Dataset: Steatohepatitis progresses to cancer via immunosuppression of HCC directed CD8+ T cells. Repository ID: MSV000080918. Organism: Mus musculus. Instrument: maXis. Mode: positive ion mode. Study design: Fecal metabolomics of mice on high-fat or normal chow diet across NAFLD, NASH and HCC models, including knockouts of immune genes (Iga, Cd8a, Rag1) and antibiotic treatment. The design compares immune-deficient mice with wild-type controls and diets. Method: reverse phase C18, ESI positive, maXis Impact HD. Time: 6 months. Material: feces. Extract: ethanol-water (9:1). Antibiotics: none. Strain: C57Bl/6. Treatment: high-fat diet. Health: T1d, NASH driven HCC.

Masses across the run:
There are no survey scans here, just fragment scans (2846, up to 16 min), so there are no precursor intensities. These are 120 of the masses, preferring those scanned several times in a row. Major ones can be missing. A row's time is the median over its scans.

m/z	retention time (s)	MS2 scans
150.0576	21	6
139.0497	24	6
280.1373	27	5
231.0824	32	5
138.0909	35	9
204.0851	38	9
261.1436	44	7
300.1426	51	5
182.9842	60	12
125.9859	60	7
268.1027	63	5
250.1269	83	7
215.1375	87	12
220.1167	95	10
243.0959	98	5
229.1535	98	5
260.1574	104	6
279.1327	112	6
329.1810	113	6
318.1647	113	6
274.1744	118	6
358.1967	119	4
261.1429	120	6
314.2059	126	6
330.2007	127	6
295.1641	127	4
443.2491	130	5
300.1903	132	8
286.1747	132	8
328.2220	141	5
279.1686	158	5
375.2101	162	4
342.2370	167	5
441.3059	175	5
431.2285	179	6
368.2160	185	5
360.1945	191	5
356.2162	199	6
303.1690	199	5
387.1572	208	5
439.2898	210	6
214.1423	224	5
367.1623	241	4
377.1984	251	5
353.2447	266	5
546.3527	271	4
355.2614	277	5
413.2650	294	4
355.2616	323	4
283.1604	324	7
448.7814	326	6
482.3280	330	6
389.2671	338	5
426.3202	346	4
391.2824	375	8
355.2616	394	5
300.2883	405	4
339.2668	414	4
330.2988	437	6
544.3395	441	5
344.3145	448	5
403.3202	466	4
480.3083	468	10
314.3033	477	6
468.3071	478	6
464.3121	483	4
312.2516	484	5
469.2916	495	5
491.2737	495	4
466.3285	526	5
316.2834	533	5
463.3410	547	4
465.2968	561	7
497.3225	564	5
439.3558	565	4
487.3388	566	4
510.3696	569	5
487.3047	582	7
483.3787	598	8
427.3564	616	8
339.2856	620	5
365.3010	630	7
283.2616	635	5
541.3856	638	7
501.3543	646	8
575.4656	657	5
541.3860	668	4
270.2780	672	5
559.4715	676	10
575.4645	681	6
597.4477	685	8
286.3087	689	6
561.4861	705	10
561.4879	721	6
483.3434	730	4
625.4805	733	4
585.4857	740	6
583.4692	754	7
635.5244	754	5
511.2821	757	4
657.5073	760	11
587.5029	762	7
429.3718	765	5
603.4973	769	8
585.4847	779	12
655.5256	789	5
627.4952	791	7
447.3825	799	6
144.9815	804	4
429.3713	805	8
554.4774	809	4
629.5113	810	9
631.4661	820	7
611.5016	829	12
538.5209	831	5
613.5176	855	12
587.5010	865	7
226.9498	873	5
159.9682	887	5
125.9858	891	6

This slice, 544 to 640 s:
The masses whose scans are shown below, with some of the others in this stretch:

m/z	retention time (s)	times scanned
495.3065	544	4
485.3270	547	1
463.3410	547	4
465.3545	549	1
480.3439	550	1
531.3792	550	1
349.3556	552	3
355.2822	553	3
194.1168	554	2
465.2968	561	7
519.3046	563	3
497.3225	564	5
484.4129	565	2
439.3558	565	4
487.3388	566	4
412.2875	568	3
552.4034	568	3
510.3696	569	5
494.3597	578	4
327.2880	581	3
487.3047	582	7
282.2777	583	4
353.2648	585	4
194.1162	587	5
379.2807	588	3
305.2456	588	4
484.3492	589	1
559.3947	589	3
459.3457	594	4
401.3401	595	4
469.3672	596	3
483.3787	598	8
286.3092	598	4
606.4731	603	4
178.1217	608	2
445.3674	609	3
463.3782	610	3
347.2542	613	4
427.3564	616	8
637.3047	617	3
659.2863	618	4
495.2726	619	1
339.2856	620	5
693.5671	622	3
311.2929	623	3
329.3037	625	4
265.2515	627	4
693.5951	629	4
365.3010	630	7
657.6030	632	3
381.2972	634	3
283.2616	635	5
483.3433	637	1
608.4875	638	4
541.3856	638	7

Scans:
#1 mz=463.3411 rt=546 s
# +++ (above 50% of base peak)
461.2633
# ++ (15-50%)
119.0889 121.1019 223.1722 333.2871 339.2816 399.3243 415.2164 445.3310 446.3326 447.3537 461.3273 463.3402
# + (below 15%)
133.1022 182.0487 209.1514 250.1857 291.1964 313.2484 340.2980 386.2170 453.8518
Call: Ion formula probably C28H47O5+. Much of the strong signal is not assigned to this ion.

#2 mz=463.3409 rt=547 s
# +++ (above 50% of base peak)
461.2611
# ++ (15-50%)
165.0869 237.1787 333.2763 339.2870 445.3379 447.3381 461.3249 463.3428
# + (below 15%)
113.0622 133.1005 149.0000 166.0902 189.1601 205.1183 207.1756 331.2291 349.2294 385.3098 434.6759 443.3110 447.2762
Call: Ion formula probably C28H47O5+. Much of the strong signal is not assigned to this ion.

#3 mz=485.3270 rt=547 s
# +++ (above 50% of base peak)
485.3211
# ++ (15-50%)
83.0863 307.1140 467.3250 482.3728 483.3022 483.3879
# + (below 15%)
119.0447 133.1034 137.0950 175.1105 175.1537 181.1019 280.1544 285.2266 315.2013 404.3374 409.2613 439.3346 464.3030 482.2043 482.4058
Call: Ion formula probably C30H45O5+. This scan alone may not settle the call.

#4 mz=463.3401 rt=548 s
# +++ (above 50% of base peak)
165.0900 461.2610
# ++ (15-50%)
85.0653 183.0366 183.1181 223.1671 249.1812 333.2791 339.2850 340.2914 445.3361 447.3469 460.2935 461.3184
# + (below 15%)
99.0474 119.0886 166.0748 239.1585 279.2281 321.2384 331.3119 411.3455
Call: Fragments with one fitting formula: 85.0653 C5H9O+.

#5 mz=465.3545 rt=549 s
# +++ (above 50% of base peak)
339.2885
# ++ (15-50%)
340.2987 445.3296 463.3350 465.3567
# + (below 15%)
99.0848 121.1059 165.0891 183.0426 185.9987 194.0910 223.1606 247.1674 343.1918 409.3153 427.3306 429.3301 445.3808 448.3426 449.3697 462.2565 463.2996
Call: Ion formula probably C28H49O5+.

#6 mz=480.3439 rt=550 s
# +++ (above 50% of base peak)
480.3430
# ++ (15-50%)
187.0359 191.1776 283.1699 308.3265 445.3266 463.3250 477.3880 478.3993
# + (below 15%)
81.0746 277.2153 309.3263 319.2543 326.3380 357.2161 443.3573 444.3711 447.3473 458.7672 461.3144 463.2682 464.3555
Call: Ion formula probably C24H51NO6P+. This scan alone may not settle the call.

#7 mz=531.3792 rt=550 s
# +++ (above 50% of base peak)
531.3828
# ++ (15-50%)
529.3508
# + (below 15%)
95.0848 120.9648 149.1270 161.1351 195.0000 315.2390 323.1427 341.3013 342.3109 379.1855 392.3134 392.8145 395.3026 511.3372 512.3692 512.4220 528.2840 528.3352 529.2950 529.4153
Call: Fragments with one fitting formula: 149.1270 C6H17N2O2+, 95.0848 C7H11+.

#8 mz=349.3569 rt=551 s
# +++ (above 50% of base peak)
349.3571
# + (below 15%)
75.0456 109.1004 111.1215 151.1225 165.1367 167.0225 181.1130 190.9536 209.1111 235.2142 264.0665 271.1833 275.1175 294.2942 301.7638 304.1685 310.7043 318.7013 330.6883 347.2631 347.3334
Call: Fragments with one fitting formula: 151.1225 C9H15N2+, 109.1004 C8H13+.

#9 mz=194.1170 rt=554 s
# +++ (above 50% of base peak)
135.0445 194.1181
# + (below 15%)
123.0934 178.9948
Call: Ion formula C11H16NO2+; adduct and structure open. Confidence 0.98.
Peak assignments: 135.0445 C8H7O2+ (loss of C3H9N) | 194.1181 C11H16NO2+ precursor

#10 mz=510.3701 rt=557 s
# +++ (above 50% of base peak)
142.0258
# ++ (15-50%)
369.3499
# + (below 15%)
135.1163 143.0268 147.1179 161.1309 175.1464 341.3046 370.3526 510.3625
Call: [M+H]+ of C29H52NO4P; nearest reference C(CC(C)C)CC(C)C1CCC2C3CC=C4CC(OP(=O)(O)OCCN)CCC4(C)C3CCC12C, or a close isomer.
Peak assignments: 135.1163 C10H15+ | 142.0258 C2H9NO4P+ | 161.1309 C12H17+ | 175.1464 C13H19+ | 369.3499 C27H45+

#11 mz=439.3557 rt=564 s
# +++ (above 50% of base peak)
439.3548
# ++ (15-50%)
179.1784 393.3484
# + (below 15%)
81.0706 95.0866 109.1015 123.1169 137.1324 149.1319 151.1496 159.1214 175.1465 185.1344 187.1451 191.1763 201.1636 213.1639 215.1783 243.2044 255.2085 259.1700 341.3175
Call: Ion formula C30H47O2+; adduct and structure open. Confidence 1.00.
Peak assignments: 81.0706 C6H9+ | 109.1015 C8H13+ | 123.1169 C9H15+ | 137.1324 C10H17+ | 149.1319 C11H17+ | 175.1465 C13H19+ | 179.1784 C13H23+ | 201.1636 C15H21+ | 213.1639 C16H21+ | 215.1783 C16H23+ | 255.2085 C19H27+ | 259.1700 C17H23O2+ | 341.3175 C25H41+ (loss of C5H6O2) | 393.3484 C29H45+ (loss of CH2O2) | 439.3548 C30H47O2+ precursor

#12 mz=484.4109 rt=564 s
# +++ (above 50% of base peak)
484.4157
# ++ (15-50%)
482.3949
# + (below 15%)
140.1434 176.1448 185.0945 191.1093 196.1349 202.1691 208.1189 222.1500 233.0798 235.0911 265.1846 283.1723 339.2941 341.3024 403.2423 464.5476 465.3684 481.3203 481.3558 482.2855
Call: Fragments with one fitting formula: 140.1434 C9H18N+.

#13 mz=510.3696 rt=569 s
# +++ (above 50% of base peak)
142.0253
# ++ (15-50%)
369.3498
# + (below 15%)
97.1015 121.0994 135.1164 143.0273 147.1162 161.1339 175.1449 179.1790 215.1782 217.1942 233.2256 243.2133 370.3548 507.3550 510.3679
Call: [M+H]+ of C29H52NO4P; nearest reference CC(C)CCCC(C)C1CCC2C3CC=C4CC(OP(=O)(O)OCCN)CCC4(C)C3CCC12C, or a close isomer.
Peak assignments: 97.1015 C7H13+ | 135.1164 C10H15+ | 142.0253 C2H9NO4P+ | 147.1162 C11H15+ | 179.1790 C13H23+ | 215.1782 C16H23+ | 217.1942 C16H25+ | 233.2256 C17H29+ | 369.3498 C27H45+ | 510.3679 C29H53NO4P+ precursor

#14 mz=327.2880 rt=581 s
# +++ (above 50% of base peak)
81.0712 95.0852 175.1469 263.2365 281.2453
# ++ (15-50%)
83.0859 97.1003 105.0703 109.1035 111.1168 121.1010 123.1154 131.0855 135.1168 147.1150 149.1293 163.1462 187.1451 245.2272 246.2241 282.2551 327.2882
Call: Ion formula probably C20H39O3+. Confidence 0.90.
Peak assignments: 83.0859 C6H11+ | 95.0852 C7H11+ | 97.1003 C7H13+ | 105.0703 C8H9+ | 111.1168 C8H15+ | 121.1010 C9H13+ | 123.1154 C9H15+ | 131.0855 C10H11+ | 135.1168 C10H15+ | 175.1469 C13H19+ | 245.2272 C18H29+ | 263.2365 C18H31O+ | 281.2453 C18H33O2+ (loss of C2H6O) | 327.2882 C20H39O3+ precursor

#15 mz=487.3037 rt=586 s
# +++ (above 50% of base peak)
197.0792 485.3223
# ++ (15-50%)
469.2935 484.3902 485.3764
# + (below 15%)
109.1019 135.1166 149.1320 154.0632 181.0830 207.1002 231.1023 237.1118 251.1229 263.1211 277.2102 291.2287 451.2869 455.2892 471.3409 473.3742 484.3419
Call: Ion formula C29H43O6+; adduct and structure open. Confidence 0.93.
Candidates for C29H42O6 [M+H]+, with the chance of each: Kendomycin, CC1=CC(C)CCC2OC(C3=C(O)C(=O)C(C)=C4OC(O)(C=C43)C(C)CC(C)C1)C(C)C(O)C2C (18%) | something else (82%)
Peak assignments: 109.1019 C8H13+ | 135.1166 C10H15+ | 149.1320 C11H17+ | 197.0792 C10H13O4+ | 207.1002 C12H15O3+ | 231.1023 C14H15O3+ | 237.1118 C13H17O4+ | 469.2935 C29H41O5+ (loss of H2O)

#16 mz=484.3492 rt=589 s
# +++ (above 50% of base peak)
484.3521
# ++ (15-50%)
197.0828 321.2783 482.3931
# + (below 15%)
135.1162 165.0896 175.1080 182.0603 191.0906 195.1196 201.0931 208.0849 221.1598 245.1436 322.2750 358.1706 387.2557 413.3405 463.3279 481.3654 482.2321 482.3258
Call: Fragments with one fitting formula: 135.1162 C10H15+.

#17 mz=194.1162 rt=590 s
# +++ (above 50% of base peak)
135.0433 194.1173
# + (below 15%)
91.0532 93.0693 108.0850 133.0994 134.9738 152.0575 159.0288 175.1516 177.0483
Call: Ion formula C11H16NO2+; adduct and structure open. Confidence 0.97.
Peak assignments: 91.0532 C7H7+ | 93.0693 C7H9+ | 135.0433 C8H7O2+ (loss of C3H9N) | 194.1173 C11H16NO2+ precursor

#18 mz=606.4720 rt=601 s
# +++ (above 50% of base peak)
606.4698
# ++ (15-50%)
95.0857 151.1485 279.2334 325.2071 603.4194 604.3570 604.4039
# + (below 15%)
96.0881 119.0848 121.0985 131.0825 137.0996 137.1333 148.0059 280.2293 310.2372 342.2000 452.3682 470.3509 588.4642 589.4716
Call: Neutral losses: H2O to 588.4642. Fragments with one fitting formula: 151.1485 C11H19+, 119.0848 C9H11+, 95.0857 C7H11+.

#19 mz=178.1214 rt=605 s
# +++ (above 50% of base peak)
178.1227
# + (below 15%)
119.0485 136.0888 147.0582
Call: Ion formula C11H16NO+; adduct and structure open. Confidence 0.98.
Peak assignments: 119.0485 C8H7O+ (loss of C3H9N) | 136.0888 C9H12O+• | 178.1227 C11H16NO+ precursor

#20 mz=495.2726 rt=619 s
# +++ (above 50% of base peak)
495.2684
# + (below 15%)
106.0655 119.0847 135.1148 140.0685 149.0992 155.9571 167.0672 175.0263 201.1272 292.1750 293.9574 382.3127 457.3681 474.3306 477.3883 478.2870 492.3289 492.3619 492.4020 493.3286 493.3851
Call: Fragments with one fitting formula: 119.0847 C9H11+, 106.0655 C7H8N+.

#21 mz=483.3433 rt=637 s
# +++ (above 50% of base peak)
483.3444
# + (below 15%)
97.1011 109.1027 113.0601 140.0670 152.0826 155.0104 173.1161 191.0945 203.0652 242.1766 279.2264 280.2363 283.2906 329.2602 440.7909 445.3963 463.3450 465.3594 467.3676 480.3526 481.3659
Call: Fragments with one fitting formula: 113.0601 C6H9O2+, 97.1011 C7H13+.

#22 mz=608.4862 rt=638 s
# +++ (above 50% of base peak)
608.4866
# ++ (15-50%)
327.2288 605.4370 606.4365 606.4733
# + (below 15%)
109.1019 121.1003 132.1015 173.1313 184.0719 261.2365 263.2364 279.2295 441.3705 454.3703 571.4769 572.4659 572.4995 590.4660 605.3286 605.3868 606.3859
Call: Neutral losses: 2 H2O to 572.4659. Fragments with one fitting formula: 121.1003 C9H13+, 109.1019 C8H13+.

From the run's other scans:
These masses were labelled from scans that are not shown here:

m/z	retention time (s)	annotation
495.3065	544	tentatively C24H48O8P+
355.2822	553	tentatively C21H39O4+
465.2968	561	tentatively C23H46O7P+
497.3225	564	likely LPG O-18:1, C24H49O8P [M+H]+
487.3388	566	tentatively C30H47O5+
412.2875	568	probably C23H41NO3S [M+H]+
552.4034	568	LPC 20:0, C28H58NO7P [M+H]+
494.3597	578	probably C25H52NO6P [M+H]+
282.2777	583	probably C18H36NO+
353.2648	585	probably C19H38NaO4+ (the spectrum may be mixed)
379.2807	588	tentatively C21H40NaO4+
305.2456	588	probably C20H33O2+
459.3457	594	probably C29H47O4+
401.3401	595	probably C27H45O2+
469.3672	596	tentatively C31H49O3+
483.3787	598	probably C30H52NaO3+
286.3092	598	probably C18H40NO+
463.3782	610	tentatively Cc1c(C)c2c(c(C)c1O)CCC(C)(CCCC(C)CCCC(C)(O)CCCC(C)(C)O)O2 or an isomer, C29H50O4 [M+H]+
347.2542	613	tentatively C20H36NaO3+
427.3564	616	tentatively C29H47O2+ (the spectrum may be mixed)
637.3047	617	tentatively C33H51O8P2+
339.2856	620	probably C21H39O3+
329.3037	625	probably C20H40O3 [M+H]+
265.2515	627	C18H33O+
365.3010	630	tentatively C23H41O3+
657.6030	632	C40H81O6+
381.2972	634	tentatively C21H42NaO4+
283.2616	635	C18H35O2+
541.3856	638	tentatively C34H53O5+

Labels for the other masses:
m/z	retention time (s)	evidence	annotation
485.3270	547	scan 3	tentatively C30H45O5+
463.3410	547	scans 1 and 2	tentatively C28H47O5+ (the spectrum may be mixed)
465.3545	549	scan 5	tentatively C28H49O5+
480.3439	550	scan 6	tentatively C24H51NO6P+
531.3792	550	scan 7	unassigned
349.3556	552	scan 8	unassigned
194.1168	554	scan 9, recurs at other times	C11H16NO2+ (perhaps background, or a peak's tail)
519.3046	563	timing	probably [M+Na]+ of the molecule that gives 497.3225 (likely LPG O-18:1)
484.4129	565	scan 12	unassigned
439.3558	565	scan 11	C30H47O2+
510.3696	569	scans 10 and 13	tentatively CC(C)CCCC(C)C1CCC2C3CC=C4CC(OP(=O)(O)OCCN)CCC4(C)C3CCC12C or an isomer, C29H52NO4P [M+H]+
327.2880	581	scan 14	tentatively C20H39O3+
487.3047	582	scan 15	C29H43O6+
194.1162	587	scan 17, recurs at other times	C11H16NO2+ (perhaps background, or a peak's tail)
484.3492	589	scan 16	unassigned
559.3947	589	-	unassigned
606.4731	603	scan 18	unassigned
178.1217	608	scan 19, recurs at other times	C11H16NO+ (perhaps background, or a peak's tail)
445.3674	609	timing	probably [M+H-H2O]+ of the molecule that gives 463.3782 (C29H50O4)
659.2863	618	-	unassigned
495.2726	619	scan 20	unassigned
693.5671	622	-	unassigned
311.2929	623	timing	probably [M+H-H2O]+ of the molecule that gives 329.3037 (C20H40O3)
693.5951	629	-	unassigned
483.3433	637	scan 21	unassigned
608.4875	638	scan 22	unassigned

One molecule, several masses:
- At 564 s, 2 masses probably come from one molecule, likely LPG O-18:1 (C24H49O8P): 497.3225 [M+H]+ and 519.3046 [M+Na]+.
- At 610 s, 2 masses probably come from one molecule, tentatively Cc1c(C)c2c(c(C)c1O)CCC(C)(CCCC(C)CCCC(C)(O)CCCC(C)(C)O)O2 or an isomer (C29H50O4): 463.3782 [M+H]+ and 445.3674 [M+H-H2O]+.
- At 625 s, 2 masses probably come from one molecule, C20H40O3: 329.3037 [M+H]+ and 311.2929 [M+H-H2O]+.